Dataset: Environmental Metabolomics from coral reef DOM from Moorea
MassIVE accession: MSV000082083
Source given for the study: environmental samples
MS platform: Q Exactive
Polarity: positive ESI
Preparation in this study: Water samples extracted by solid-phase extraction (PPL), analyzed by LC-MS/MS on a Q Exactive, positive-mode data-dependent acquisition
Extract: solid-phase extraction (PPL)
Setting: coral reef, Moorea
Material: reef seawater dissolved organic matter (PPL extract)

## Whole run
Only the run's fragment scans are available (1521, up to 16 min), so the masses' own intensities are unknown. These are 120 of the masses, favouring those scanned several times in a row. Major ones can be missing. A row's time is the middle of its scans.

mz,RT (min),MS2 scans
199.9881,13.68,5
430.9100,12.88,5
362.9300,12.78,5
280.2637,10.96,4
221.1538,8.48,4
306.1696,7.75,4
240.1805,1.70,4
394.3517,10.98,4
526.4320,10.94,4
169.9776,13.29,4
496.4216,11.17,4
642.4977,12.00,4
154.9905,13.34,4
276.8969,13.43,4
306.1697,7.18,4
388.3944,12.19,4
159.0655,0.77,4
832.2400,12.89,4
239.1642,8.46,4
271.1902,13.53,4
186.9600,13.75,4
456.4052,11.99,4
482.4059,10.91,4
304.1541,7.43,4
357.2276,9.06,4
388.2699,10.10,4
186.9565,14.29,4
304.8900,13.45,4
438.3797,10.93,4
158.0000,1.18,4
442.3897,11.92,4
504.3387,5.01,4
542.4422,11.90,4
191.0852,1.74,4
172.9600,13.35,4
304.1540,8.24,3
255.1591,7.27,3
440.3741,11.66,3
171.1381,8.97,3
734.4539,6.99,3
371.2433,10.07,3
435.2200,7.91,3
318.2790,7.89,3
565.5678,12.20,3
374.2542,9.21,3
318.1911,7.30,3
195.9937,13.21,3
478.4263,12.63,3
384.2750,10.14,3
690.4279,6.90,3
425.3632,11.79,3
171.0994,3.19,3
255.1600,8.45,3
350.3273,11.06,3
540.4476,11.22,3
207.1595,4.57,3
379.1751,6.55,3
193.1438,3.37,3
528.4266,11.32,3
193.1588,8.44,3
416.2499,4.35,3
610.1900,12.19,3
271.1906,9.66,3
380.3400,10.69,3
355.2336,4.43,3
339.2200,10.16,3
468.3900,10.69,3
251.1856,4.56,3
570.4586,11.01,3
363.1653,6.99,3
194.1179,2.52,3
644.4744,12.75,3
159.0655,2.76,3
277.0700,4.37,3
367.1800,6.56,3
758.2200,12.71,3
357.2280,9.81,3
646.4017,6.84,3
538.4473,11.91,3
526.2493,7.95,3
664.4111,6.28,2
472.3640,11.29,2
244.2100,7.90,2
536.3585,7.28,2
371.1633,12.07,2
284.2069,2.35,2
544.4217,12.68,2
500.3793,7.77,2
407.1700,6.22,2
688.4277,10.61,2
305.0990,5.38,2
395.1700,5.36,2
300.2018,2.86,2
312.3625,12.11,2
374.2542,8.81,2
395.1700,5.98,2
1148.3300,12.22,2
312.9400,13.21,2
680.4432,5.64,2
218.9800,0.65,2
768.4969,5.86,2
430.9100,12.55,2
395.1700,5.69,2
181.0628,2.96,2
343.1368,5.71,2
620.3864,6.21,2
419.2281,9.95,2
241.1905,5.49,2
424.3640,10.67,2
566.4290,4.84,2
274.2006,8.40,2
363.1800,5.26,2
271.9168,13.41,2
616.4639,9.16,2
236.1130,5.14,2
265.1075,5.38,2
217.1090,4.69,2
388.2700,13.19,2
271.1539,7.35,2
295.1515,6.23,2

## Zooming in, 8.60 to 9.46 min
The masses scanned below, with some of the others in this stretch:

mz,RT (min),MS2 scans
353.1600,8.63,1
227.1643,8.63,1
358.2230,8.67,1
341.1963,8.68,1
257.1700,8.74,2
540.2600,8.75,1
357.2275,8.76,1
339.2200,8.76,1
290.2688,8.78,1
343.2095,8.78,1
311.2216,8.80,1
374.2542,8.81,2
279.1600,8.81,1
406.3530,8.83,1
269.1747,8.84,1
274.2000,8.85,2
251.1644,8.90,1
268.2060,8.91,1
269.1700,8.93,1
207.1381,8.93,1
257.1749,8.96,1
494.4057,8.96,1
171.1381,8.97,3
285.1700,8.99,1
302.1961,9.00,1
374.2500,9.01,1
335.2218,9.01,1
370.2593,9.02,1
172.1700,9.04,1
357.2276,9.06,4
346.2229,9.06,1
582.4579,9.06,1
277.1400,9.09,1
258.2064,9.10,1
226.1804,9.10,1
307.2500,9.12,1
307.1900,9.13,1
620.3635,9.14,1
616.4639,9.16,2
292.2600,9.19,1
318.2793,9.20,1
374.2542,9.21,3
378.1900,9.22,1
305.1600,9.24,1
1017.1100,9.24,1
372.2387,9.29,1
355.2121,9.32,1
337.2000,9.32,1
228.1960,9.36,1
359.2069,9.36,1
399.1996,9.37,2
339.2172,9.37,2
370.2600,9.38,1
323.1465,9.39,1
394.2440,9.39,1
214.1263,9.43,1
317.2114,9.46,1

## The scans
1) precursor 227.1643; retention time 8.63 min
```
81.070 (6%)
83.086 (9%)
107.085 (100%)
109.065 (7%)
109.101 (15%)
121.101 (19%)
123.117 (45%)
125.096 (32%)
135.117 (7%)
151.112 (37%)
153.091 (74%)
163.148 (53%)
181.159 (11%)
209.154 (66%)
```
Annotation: Likely formula C13H22O3 ([M+H]+, ion C13H23O3+).
Fragment ions: m/z 209.154 C13H21O2+ loss of H2O | m/z 181.159 C12H21O+ loss of CH2O2 | m/z 163.148 C12H19+ loss of CH2O2 + H2O | m/z 153.091 C9H13O2+ loss of C4H10O | m/z 151.112 C10H15O+ loss of C3H8O2 | m/z 135.117 C10H15+ loss of C3H8O3 | m/z 125.096 C8H13O+ | m/z 123.117 C9H15+ | m/z 121.101 C9H13+ | m/z 109.101 C8H13+ | m/z 109.065 C7H9O+ | m/z 107.085 C8H11+ | m/z 83.086 C6H11+ | m/z 81.070 C6H9+

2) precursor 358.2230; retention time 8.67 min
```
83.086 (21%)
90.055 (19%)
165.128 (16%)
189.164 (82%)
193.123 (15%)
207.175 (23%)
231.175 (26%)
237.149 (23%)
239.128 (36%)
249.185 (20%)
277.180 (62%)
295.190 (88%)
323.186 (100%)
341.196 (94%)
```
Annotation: Composition C18H32NO6+; not identified further.
Fragment ions: m/z 341.196 C18H29O6+ loss of NH3 | m/z 323.186 C18H27O5+ loss of H2O + NH3 | m/z 295.190 C17H27O4+ loss of CH5NO2 | m/z 277.180 C17H25O3+ | m/z 249.185 C16H25O2+ | m/z 239.128 C13H19O4+ | m/z 237.149 C14H21O3+ | m/z 231.175 C16H23O+ | m/z 207.175 C14H23O+ | m/z 193.123 C12H17O2+ | m/z 189.164 C14H21+ | m/z 165.128 C11H17O+ | m/z 83.086 C6H11+

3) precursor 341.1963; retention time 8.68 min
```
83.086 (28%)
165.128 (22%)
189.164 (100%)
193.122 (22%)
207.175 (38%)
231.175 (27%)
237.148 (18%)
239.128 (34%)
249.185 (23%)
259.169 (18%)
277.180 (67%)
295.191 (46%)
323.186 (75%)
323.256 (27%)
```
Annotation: Composition C18H29O6+; not identified further.
Fragment ions: m/z 323.186 C18H27O5+ loss of H2O | m/z 295.191 C17H27O4+ loss of CH2O2 | m/z 277.180 C17H25O3+ loss of CH2O2 + H2O | m/z 259.169 C17H23O2+ | m/z 249.185 C16H25O2+ loss of C2H4O4 | m/z 239.128 C13H19O4+ | m/z 237.148 C14H21O3+ | m/z 231.175 C16H23O+ | m/z 207.175 C14H23O+ | m/z 193.122 C12H17O2+ | m/z 189.164 C14H21+ | m/z 165.128 C11H17O+ | m/z 83.086 C6H11+

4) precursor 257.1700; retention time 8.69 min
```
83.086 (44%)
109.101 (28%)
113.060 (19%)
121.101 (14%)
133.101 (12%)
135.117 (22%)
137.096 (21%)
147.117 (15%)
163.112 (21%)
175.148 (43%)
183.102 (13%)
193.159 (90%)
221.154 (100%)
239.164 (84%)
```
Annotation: Low-mass fragments fit 135.117 C10H15+, 121.101 C9H13+, 109.101 C8H13+, 83.086 C6H11+. Formula: undetermined. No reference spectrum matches.

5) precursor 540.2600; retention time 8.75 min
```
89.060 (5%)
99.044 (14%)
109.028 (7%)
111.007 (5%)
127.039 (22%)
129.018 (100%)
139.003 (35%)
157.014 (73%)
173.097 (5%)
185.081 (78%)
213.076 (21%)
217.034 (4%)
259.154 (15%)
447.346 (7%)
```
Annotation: Formula candidates: C30H38NO8+, score 0.66. Assuming C30H38NO8+: assigned ions: 259.154 C13H23O5+, 217.034 C8H9O7+, 213.076 C10H13O5+, 185.081 C9H13O4+, 173.097 C12H13O+, 157.014 C6H5O5+, 129.018 C5H5O4+, 127.039 C6H7O3+, 111.007 C5H3O3+, 109.028 C6H5O2+, 99.044 C5H7O2+. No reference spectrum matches.

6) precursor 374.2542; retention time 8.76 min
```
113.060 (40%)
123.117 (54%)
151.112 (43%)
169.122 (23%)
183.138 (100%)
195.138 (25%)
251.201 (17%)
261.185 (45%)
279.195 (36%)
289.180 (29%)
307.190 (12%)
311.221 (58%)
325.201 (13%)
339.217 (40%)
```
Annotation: Composition C19H36NO6+; not identified further.
Fragment ions: m/z 339.217 C19H31O5+ loss of H2O + NH3 | m/z 325.201 C18H29O5+ | m/z 311.221 C18H31O4+ loss of CH5NO2 | m/z 307.190 C18H27O4+ | m/z 289.180 C18H25O3+ | m/z 279.195 C17H27O3+ | m/z 261.185 C17H25O2+ | m/z 251.201 C16H27O2+ | m/z 195.138 C12H19O2+ | m/z 183.138 C11H19O2+ | m/z 169.122 C10H17O2+ | m/z 151.112 C10H15O+ | m/z 123.117 C9H15+ | m/z 113.060 C6H9O2+

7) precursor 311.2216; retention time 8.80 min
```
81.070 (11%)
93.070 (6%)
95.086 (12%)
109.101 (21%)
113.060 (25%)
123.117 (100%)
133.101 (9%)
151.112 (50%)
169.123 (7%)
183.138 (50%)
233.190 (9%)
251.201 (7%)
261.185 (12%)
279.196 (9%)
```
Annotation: Best ion formula, uncertain: C18H31O4+.
Fragment ions: m/z 279.196 C17H27O3+ loss of CH4O | m/z 261.185 C17H25O2+ | m/z 251.201 C16H27O2+ loss of C2H4O2 | m/z 233.190 C16H25O+ loss of C2H6O3 | m/z 183.138 C11H19O2+ | m/z 169.123 C10H17O2+ | m/z 151.112 C10H15O+ | m/z 133.101 C10H13+ | m/z 123.117 C9H15+ | m/z 113.060 C6H9O2+ | m/z 109.101 C8H13+ | m/z 95.086 C7H11+ | m/z 93.070 C7H9+ | m/z 81.070 C6H9+

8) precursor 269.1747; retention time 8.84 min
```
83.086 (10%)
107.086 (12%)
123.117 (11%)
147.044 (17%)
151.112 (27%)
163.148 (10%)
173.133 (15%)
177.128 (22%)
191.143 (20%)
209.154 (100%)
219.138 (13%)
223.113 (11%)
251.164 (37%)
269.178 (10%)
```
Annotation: Composition C15H25O4+; not identified further.
Fragment ions: m/z 269.178 C15H25O4+ precursor | m/z 251.164 C15H23O3+ loss of H2O | m/z 219.138 C14H19O2+ | m/z 209.154 C13H21O2+ loss of C2H4O2 | m/z 191.143 C13H19O+ loss of C2H6O3 | m/z 177.128 C12H17O+ loss of C3H8O3 | m/z 173.133 C13H17+ | m/z 163.148 C12H19+ | m/z 151.112 C10H15O+ | m/z 147.044 C9H7O2+ | m/z 123.117 C9H15+ | m/z 107.086 C8H11+ | m/z 83.086 C6H11+

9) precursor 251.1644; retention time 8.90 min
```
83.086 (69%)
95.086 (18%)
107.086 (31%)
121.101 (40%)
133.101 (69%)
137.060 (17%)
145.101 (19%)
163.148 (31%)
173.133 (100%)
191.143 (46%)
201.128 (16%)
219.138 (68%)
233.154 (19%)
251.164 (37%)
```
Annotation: Composition C15H23O3+; not identified further.
Fragment ions: m/z 251.164 C15H23O3+ precursor | m/z 233.154 C15H21O2+ loss of H2O | m/z 219.138 C14H19O2+ loss of CH4O | m/z 201.128 C14H17O+ | m/z 191.143 C13H19O+ loss of C2H4O2 | m/z 173.133 C13H17+ loss of C2H6O3 | m/z 163.148 C12H19+ loss of C3H4O3 | m/z 145.101 C11H13+ | m/z 137.060 C8H9O2+ | m/z 133.101 C10H13+ | m/z 121.101 C9H13+ | m/z 107.086 C8H11+ | m/z 95.086 C7H11+ | m/z 83.086 C6H11+

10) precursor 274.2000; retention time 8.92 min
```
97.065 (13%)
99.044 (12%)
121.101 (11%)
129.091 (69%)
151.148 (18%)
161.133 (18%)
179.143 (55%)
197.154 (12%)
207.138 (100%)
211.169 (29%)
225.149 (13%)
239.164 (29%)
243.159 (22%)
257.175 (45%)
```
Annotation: Best ion formula, uncertain: C14H28NO4+.
Fragment ions: m/z 257.175 C14H25O4+ loss of NH3 | m/z 243.159 C13H23O4+ loss of CH5N | m/z 239.164 C14H23O3+ loss of H2O + NH3 | m/z 225.149 C13H21O3+ | m/z 211.169 C13H23O2+ loss of CH5NO2 | m/z 207.138 C13H19O2+ | m/z 197.154 C12H21O2+ loss of C2H7NO2 | m/z 179.143 C12H19O+ | m/z 161.133 C12H17+ | m/z 151.148 C11H19+ | m/z 129.091 C7H13O2+ | m/z 121.101 C9H13+ | m/z 99.044 C5H7O2+ | m/z 97.065 C6H9O+

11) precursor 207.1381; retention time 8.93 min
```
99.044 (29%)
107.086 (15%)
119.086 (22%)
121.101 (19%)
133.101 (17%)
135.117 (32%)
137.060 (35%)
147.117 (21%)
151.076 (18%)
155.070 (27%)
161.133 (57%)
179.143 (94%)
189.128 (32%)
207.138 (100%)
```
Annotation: Composition C13H19O2+; not identified further.
Fragment ions: m/z 207.138 C13H19O2+ precursor | m/z 189.128 C13H17O+ loss of H2O | m/z 179.143 C12H19O+ loss of CO | m/z 161.133 C12H17+ loss of CH2O2 | m/z 151.076 C9H11O2+ loss of C4H8 | m/z 147.117 C11H15+ loss of C2H4O2 | m/z 137.060 C8H9O2+ loss of C5H10 | m/z 135.117 C10H15+ loss of C3H4O2 | m/z 133.101 C10H13+ loss of C3H6O2 | m/z 121.101 C9H13+ loss of C4H6O2 | m/z 119.086 C9H11+ loss of C4H8O2 | m/z 107.086 C8H11+ | m/z 99.044 C5H7O2+

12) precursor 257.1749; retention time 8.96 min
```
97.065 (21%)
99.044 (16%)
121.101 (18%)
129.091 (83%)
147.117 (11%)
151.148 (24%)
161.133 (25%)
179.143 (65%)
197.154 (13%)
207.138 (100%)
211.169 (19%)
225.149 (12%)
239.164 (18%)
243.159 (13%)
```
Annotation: Composition C14H25O4+; not identified further.
Fragment ions: m/z 243.159 C13H23O4+ loss of CH2 | m/z 239.164 C14H23O3+ loss of H2O | m/z 225.149 C13H21O3+ loss of CH4O | m/z 211.169 C13H23O2+ loss of CH2O2 | m/z 207.138 C13H19O2+ | m/z 197.154 C12H21O2+ loss of C2H4O2 | m/z 179.143 C12H19O+ loss of C2H6O3 | m/z 161.133 C12H17+ | m/z 151.148 C11H19+ | m/z 147.117 C11H15+ | m/z 129.091 C7H13O2+ | m/z 121.101 C9H13+ | m/z 99.044 C5H7O2+ | m/z 97.065 C6H9O+

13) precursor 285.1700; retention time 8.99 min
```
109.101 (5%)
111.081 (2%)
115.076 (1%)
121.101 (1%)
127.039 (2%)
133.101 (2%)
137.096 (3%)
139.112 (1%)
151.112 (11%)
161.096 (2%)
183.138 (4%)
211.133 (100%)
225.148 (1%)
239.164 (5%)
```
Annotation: Composition C15H25O5+; not identified further.
Fragment ions: m/z 239.164 C14H23O3+ loss of CH2O2 | m/z 211.133 C12H19O3+ loss of C3H6O2 | m/z 183.138 C11H19O2+ | m/z 151.112 C10H15O+ | m/z 109.101 C8H13+

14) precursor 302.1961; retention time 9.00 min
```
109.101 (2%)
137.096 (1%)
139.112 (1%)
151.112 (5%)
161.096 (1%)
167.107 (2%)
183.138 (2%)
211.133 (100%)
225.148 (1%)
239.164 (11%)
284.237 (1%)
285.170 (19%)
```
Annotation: Likely formula C15H24O5 ([M+NH4]+, ion C15H28NO5+).
Fragment ions: m/z 285.170 C15H25O5+ loss of NH3 | m/z 239.164 C14H23O3+ loss of CH5NO2 | m/z 211.133 C12H19O3+ loss of C3H9NO2 | m/z 151.112 C10H15O+

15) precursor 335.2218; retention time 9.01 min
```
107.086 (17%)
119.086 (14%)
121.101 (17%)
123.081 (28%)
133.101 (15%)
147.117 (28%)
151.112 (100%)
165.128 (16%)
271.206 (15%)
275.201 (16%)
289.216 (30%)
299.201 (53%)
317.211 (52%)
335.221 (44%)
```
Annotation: Composition C20H31O4+; not identified further.
Fragment ions: m/z 335.221 C20H31O4+ precursor | m/z 317.211 C20H29O3+ loss of H2O | m/z 299.201 C20H27O2+ loss of 2 H2O | m/z 289.216 C19H29O2+ loss of CH2O2 | m/z 275.201 C18H27O2+ loss of C2H4O2 | m/z 271.206 C19H27O+ loss of CH2O2 + H2O | m/z 165.128 C11H17O+ | m/z 151.112 C10H15O+ | m/z 147.117 C11H15+ | m/z 133.101 C10H13+ | m/z 123.081 C8H11O+ | m/z 121.101 C9H13+ | m/z 119.086 C9H11+ | m/z 107.086 C8H11+

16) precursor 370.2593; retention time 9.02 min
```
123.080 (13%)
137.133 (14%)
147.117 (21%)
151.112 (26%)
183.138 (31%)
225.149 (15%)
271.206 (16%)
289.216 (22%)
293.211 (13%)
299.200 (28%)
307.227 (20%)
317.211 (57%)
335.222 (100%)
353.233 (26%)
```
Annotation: Likely formula C20H32O5 ([M+NH4]+, ion C20H36NO5+).
Fragment ions: m/z 353.233 C20H33O5+ loss of NH3 | m/z 335.222 C20H31O4+ loss of H2O + NH3 | m/z 317.211 C20H29O3+ loss of 2 H2O + NH3 | m/z 307.227 C19H31O3+ loss of CH5NO2 | m/z 299.200 C20H27O2+ | m/z 293.211 C18H29O3+ loss of C2H7NO2 | m/z 289.216 C19H29O2+ | m/z 271.206 C19H27O+ | m/z 225.149 C13H21O3+ | m/z 183.138 C11H19O2+ | m/z 151.112 C10H15O+ | m/z 147.117 C11H15+ | m/z 137.133 C10H17+ | m/z 123.080 C8H11O+

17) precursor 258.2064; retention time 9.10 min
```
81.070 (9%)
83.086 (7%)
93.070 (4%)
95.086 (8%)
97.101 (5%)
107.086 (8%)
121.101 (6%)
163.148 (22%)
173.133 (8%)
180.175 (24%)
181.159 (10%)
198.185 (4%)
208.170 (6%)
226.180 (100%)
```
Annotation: Composition C14H28NO3+; not identified further. Likely class: Fatty Acyls.
Fragment ions: m/z 226.180 C13H24NO2+ loss of CH4O | m/z 208.170 C13H22NO+ | m/z 198.185 C12H24NO+ loss of C2H4O2 | m/z 181.159 C12H21O+ loss of C2H7NO2 | m/z 180.175 C12H22N+ loss of C2H6O3 | m/z 173.133 C13H17+ | m/z 163.148 C12H19+ | m/z 121.101 C9H13+ | m/z 107.086 C8H11+ | m/z 97.101 C7H13+ | m/z 95.086 C7H11+ | m/z 83.086 C6H11+ | m/z 81.070 C6H9+

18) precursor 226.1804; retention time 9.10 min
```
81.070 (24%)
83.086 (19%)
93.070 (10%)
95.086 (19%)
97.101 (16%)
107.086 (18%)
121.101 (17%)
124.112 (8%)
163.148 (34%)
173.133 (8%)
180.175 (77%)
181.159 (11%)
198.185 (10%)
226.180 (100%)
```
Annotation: Level 3: related to the [M+H-H2O]+ ion of Brassylic acid, O=C(O)CCCCCCCCCCCC(=O)O, with +HN -O (-0.9840 Da). (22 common, 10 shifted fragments) Ion formula C13H24NO2+. Suggests O replaced by NH (such as acid to amide). The link is tentative.
Fragment ions: m/z 226.180 C13H24NO2+ precursor | m/z 181.159 C12H21O+ loss of CH3NO | m/z 180.175 C12H22N+ loss of CH2O2 | m/z 173.133 C13H17+ loss of 2 H2O + NH3 | m/z 163.148 C12H19+ loss of CH5NO2 | m/z 124.112 C8H14N+ | m/z 121.101 C9H13+ | m/z 107.086 C8H11+ | m/z 97.101 C7H13+ | m/z 95.086 C7H11+ | m/z 93.070 C7H9+ | m/z 83.086 C6H11+ | m/z 81.070 C6H9+

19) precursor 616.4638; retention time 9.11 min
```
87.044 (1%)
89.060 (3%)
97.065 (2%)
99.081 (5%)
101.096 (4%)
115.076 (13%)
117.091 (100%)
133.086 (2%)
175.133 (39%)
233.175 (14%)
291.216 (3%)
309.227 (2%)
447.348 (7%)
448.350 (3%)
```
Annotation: PPG (10), CC(O)COC(C)COC(C)COC(C)COC(C)COC(C)COC(C)COC(C)COC(C)COC(C)CO or a close isomer (C30H62O11, [M+NH4]+).
Possible structures for C30H62O11 [M+NH4]+ (probability): PPG (10), CC(O)COC(C)COC(C)COC(C)COC(C)COC(C)COC(C)COC(C)COC(C)COC(C)CO (0.48) | CC(O)COC(C)COC(C)COC(C)COC(C)COCC(C)OCC(C)OCC(C)OCC(C)OCC(C)O (0.10) | other (0.42)
Fragment ions: m/z 233.175 C12H25O4+ | m/z 175.133 C9H19O3+ | m/z 117.091 C6H13O2+ | m/z 115.076 C6H11O2+ | m/z 101.096 C6H13O+ | m/z 99.081 C6H11O+

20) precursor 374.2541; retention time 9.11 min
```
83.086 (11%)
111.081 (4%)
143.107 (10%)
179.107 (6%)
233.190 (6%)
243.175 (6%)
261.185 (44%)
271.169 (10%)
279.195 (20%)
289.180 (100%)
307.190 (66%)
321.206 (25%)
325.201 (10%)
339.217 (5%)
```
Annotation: Composition C19H36NO6+; not identified further.
Fragment ions: m/z 339.217 C19H31O5+ loss of H2O + NH3 | m/z 325.201 C18H29O5+ | m/z 321.206 C19H29O4+ loss of 2 H2O + NH3 | m/z 307.190 C18H27O4+ | m/z 289.180 C18H25O3+ | m/z 279.195 C17H27O3+ | m/z 271.169 C18H23O2+ | m/z 261.185 C17H25O2+ | m/z 243.175 C17H23O+ | m/z 233.190 C16H25O+ | m/z 179.107 C11H15O2+ | m/z 143.107 C8H15O2+ | m/z 111.081 C7H11O+ | m/z 83.086 C6H11+

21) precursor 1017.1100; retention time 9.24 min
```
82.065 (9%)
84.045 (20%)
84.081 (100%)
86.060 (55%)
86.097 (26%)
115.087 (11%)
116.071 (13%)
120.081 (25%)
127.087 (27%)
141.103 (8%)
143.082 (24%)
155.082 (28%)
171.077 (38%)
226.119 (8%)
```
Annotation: Low-mass fragments fit 171.077 C7H11N2O3+, 155.082 C7H11N2O2+, 143.082 C6H11N2O2+, 141.103 C7H13N2O+, 127.087 C6H11N2O+, 120.081 C8H10N+, 116.071 C5H10NO2+, 115.087 C5H11N2O+, 86.097 C5H12N+, 86.060 C4H8NO+, 84.081 C5H10N+, 84.045 C4H6NO+, 82.065 C5H8N+. Often a marker: 120.081 (phenylalanine immonium), 86.097 (leucine or isoleucine immonium), 84.081 (lysine or pipecolate immonium); isomers are possible. Formula: undetermined. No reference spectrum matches.

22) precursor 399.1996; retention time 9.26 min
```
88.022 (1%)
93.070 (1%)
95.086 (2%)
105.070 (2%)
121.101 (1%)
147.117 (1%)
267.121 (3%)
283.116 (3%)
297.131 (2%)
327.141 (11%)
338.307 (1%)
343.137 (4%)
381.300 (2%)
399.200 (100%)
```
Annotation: Likely formula C18H32O8 ([M+Na]+, ion C18H32NaO8+).
Fragment ions: m/z 399.200 C18H32NaO8+ precursor | m/z 343.137 C14H24NaO8+ loss of C4H8 | m/z 327.141 C14H24NaO7+ loss of C4H8O | m/z 297.131 C13H22NaO6+ | m/z 283.116 C12H20NaO6+ | m/z 267.121 C12H20NaO5+ | m/z 147.117 C11H15+ | m/z 121.101 C9H13+ | m/z 105.070 C8H9+ | m/z 95.086 C7H11+ | m/z 93.070 C7H9+

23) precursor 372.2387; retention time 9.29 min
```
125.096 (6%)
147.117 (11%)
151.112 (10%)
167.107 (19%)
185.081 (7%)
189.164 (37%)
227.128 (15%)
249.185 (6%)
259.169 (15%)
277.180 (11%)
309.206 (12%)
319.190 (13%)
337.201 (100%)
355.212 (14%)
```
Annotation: Likely formula C19H30O6 ([M+NH4]+, ion C19H34NO6+).
Fragment ions: m/z 355.212 C19H31O6+ loss of NH3 | m/z 337.201 C19H29O5+ loss of H2O + NH3 | m/z 319.190 C19H27O4+ loss of 2 H2O + NH3 | m/z 309.206 C18H29O4+ loss of CH5NO2 | m/z 277.180 C17H25O3+ | m/z 259.169 C17H23O2+ | m/z 249.185 C16H25O2+ | m/z 227.128 C12H19O4+ | m/z 189.164 C14H21+ | m/z 185.081 C9H13O4+ | m/z 167.107 C10H15O2+ | m/z 151.112 C10H15O+ | m/z 147.117 C11H15+ | m/z 125.096 C8H13O+

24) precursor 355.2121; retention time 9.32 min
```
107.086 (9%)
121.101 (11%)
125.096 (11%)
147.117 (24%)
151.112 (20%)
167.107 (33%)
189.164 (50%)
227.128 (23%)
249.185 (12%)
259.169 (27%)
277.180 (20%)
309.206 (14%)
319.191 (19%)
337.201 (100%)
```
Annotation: Elutes with scan 23, and together they fit one molecule, C19H30O6, as [M+NH4]+ there and [M+H]+ here. That would make the ion C19H31O6+.
Fragment ions: m/z 337.201 C19H29O5+ loss of H2O | m/z 319.191 C19H27O4+ loss of 2 H2O | m/z 309.206 C18H29O4+ loss of CH2O2 | m/z 277.180 C17H25O3+ loss of C2H6O3 | m/z 259.169 C17H23O2+ | m/z 249.185 C16H25O2+ | m/z 227.128 C12H19O4+ | m/z 189.164 C14H21+ | m/z 167.107 C10H15O2+ | m/z 151.112 C10H15O+ | m/z 147.117 C11H15+ | m/z 125.096 C8H13O+ | m/z 121.101 C9H13+ | m/z 107.086 C8H11+

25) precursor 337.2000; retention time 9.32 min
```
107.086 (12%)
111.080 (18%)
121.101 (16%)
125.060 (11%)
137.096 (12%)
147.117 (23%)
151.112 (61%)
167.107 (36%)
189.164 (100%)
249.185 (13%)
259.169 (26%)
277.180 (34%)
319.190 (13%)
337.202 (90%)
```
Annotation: Best ion formula, uncertain: C19H29O5+.
Fragment ions: m/z 337.202 C19H29O5+ precursor | m/z 319.190 C19H27O4+ loss of H2O | m/z 277.180 C17H25O3+ loss of C2H4O2 | m/z 259.169 C17H23O2+ loss of C2H6O3 | m/z 249.185 C16H25O2+ loss of C3H4O3 | m/z 189.164 C14H21+ | m/z 167.107 C10H15O2+ | m/z 151.112 C10H15O+ | m/z 147.117 C11H15+ | m/z 137.096 C9H13O+ | m/z 125.060 C7H9O2+ | m/z 121.101 C9H13+ | m/z 111.080 C7H11O+ | m/z 107.086 C8H11+

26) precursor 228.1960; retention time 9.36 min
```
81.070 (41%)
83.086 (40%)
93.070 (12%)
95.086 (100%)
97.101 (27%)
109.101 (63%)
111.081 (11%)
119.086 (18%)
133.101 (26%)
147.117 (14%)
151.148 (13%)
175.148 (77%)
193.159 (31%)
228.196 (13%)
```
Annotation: Composition C13H26NO2+; not identified further. Likely class: Fatty Acyls.
Fragment ions: m/z 228.196 C13H26NO2+ precursor | m/z 193.159 C13H21O+ loss of H2O + NH3 | m/z 175.148 C13H19+ loss of 2 H2O + NH3 | m/z 151.148 C11H19+ loss of C2H7NO2 | m/z 147.117 C11H15+ | m/z 133.101 C10H13+ | m/z 119.086 C9H11+ | m/z 111.081 C7H11O+ | m/z 109.101 C8H13+ | m/z 97.101 C7H13+ | m/z 95.086 C7H11+ | m/z 93.070 C7H9+ | m/z 83.086 C6H11+ | m/z 81.070 C6H9+

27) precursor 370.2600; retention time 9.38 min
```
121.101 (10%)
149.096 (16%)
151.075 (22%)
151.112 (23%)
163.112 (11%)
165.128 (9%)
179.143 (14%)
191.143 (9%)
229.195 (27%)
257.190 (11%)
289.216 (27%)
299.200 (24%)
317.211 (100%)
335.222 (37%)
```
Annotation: Likely formula C20H32O5 ([M+NH4]+, ion C20H36NO5+).
Fragment ions: m/z 335.222 C20H31O4+ loss of H2O + NH3 | m/z 317.211 C20H29O3+ loss of 2 H2O + NH3 | m/z 299.200 C20H27O2+ | m/z 289.216 C19H29O2+ | m/z 257.190 C18H25O+ | m/z 229.195 C17H25+ | m/z 191.143 C13H19O+ | m/z 179.143 C12H19O+ | m/z 165.128 C11H17O+ | m/z 163.112 C11H15O+ | m/z 151.112 C10H15O+ | m/z 151.075 C9H11O2+ | m/z 149.096 C10H13O+ | m/z 121.101 C9H13+

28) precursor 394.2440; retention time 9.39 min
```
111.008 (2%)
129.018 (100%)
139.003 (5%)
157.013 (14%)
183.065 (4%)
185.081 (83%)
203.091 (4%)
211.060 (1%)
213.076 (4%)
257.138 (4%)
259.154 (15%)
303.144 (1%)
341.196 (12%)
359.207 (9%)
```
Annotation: Elutes with scan 22, and together they fit one molecule, C18H32O8, as [M+Na]+ there and [M+NH4]+ here. So this ion is probably C18H36NO8+.
Fragment ions: m/z 359.207 C18H31O7+ loss of H2O + NH3 | m/z 341.196 C18H29O6+ loss of 2 H2O + NH3 | m/z 259.154 C13H23O5+ | m/z 185.081 C9H13O4+ | m/z 183.065 C9H11O4+ | m/z 157.013 C6H5O5+ | m/z 129.018 C5H5O4+

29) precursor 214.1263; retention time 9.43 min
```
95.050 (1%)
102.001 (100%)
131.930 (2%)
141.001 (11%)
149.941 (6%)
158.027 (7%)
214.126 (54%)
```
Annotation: Best structure, with high confidence: Octhilinone, CCCCCCCCn1sccc1=O (C11H19NOS, [M+H]+).
Possible structures for C11H19NOS [M+H]+ (probability): Octhilinone, CCCCCCCCn1sccc1=O (0.97) | other (0.03)
Fragment ions: m/z 214.126 C11H20NOS+ precursor | m/z 102.001 C3H4NOS+

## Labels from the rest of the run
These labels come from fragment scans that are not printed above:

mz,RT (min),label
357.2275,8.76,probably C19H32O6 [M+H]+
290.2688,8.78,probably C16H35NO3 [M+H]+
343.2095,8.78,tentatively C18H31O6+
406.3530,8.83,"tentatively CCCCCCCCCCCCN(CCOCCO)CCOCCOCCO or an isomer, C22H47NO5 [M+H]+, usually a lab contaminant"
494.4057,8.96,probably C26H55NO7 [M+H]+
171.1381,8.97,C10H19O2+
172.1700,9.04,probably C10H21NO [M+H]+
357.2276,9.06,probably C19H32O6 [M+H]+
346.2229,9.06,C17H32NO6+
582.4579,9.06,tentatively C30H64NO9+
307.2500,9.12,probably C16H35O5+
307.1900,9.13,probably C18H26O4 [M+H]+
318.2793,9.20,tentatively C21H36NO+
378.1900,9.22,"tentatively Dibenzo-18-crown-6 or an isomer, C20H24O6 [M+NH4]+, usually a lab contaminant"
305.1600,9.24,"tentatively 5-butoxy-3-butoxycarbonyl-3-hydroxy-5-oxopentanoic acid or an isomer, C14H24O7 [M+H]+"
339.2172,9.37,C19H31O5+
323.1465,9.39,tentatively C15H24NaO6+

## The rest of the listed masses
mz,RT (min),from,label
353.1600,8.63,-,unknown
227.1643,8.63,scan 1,probably C13H22O3 [M+H]+
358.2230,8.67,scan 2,C18H32NO6+
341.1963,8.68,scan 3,C18H29O6+
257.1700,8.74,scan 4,unknown
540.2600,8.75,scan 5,unknown
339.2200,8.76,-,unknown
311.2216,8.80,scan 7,tentatively C18H31O4+
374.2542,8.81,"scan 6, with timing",probably [M+NH4]+ of the molecule that gives 357.2275 (C19H32O6)
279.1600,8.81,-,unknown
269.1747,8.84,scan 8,C15H25O4+
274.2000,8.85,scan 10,tentatively C14H28NO4+
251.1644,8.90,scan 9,C15H23O3+
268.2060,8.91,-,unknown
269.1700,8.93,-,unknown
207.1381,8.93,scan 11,C13H19O2+
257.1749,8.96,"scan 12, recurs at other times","C14H25O4+ (perhaps background, or a peak's tail)"
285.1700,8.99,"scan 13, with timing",probably [M+H]+ of the molecule that gives 302.1961 (C15H24O5)
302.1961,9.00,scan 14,probably C15H24O5 [M+NH4]+
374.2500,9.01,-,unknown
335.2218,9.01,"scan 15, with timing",probably [M+H-H2O]+ of the molecule that gives 370.2593 (C20H32O5)
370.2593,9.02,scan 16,probably C20H32O5 [M+NH4]+
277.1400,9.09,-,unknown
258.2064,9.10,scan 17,C14H28NO3+
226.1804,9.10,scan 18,C13H24NO2+
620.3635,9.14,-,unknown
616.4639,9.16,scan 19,"PPG (10) or an isomer, C30H62O11 [M+NH4]+, usually a lab contaminant"
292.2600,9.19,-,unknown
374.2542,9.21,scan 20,C19H36NO6+
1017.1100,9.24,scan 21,unknown
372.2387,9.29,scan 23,probably C19H30O6 [M+NH4]+
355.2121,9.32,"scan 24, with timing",probably [M+H]+ of the molecule that gives 372.2387 (C19H30O6)
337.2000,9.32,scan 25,tentatively C19H29O5+
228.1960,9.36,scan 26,C13H26NO2+
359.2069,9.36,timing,probably [M+H-H2O]+ of the molecule that gives 394.2440 (C18H32O8)
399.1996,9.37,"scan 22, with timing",probably [M+Na]+ of the molecule that gives 394.2440 (C18H32O8)
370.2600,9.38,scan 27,probably C20H32O5 [M+NH4]+
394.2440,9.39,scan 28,probably C18H32O8 [M+NH4]+
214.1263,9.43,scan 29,"Octhilinone, C11H19NOS [M+H]+, usually a lab contaminant"
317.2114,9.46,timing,probably [M+H-2H2O]+ of the molecule that gives 370.2600 (C20H32O5)

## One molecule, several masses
- At 8.76 min, 2 masses probably come from one molecule, C19H32O6: 357.2275 [M+H]+ and 374.2542 [M+NH4]+.
- At 9.00 min, 2 masses probably come from one molecule, C15H24O5: 302.1961 [M+NH4]+ and 285.1700 [M+H]+.
- At 9.02 min, 2 masses probably come from one molecule, C20H32O5: 370.2593 [M+NH4]+ and 335.2218 [M+H-H2O]+.
- At 9.29 min, 2 masses probably come from one molecule, C19H30O6: 372.2387 [M+NH4]+ and 355.2121 [M+H]+.
- At 9.38 min, 2 masses probably come from one molecule, C20H32O5: 370.2600 [M+NH4]+ and 317.2114 [M+H-2H2O]+.
- At 9.39 min, 3 masses probably come from one molecule, C18H32O8: 394.2440 [M+NH4]+, 399.1996 [M+Na]+ and 359.2069 [M+H-H2O]+.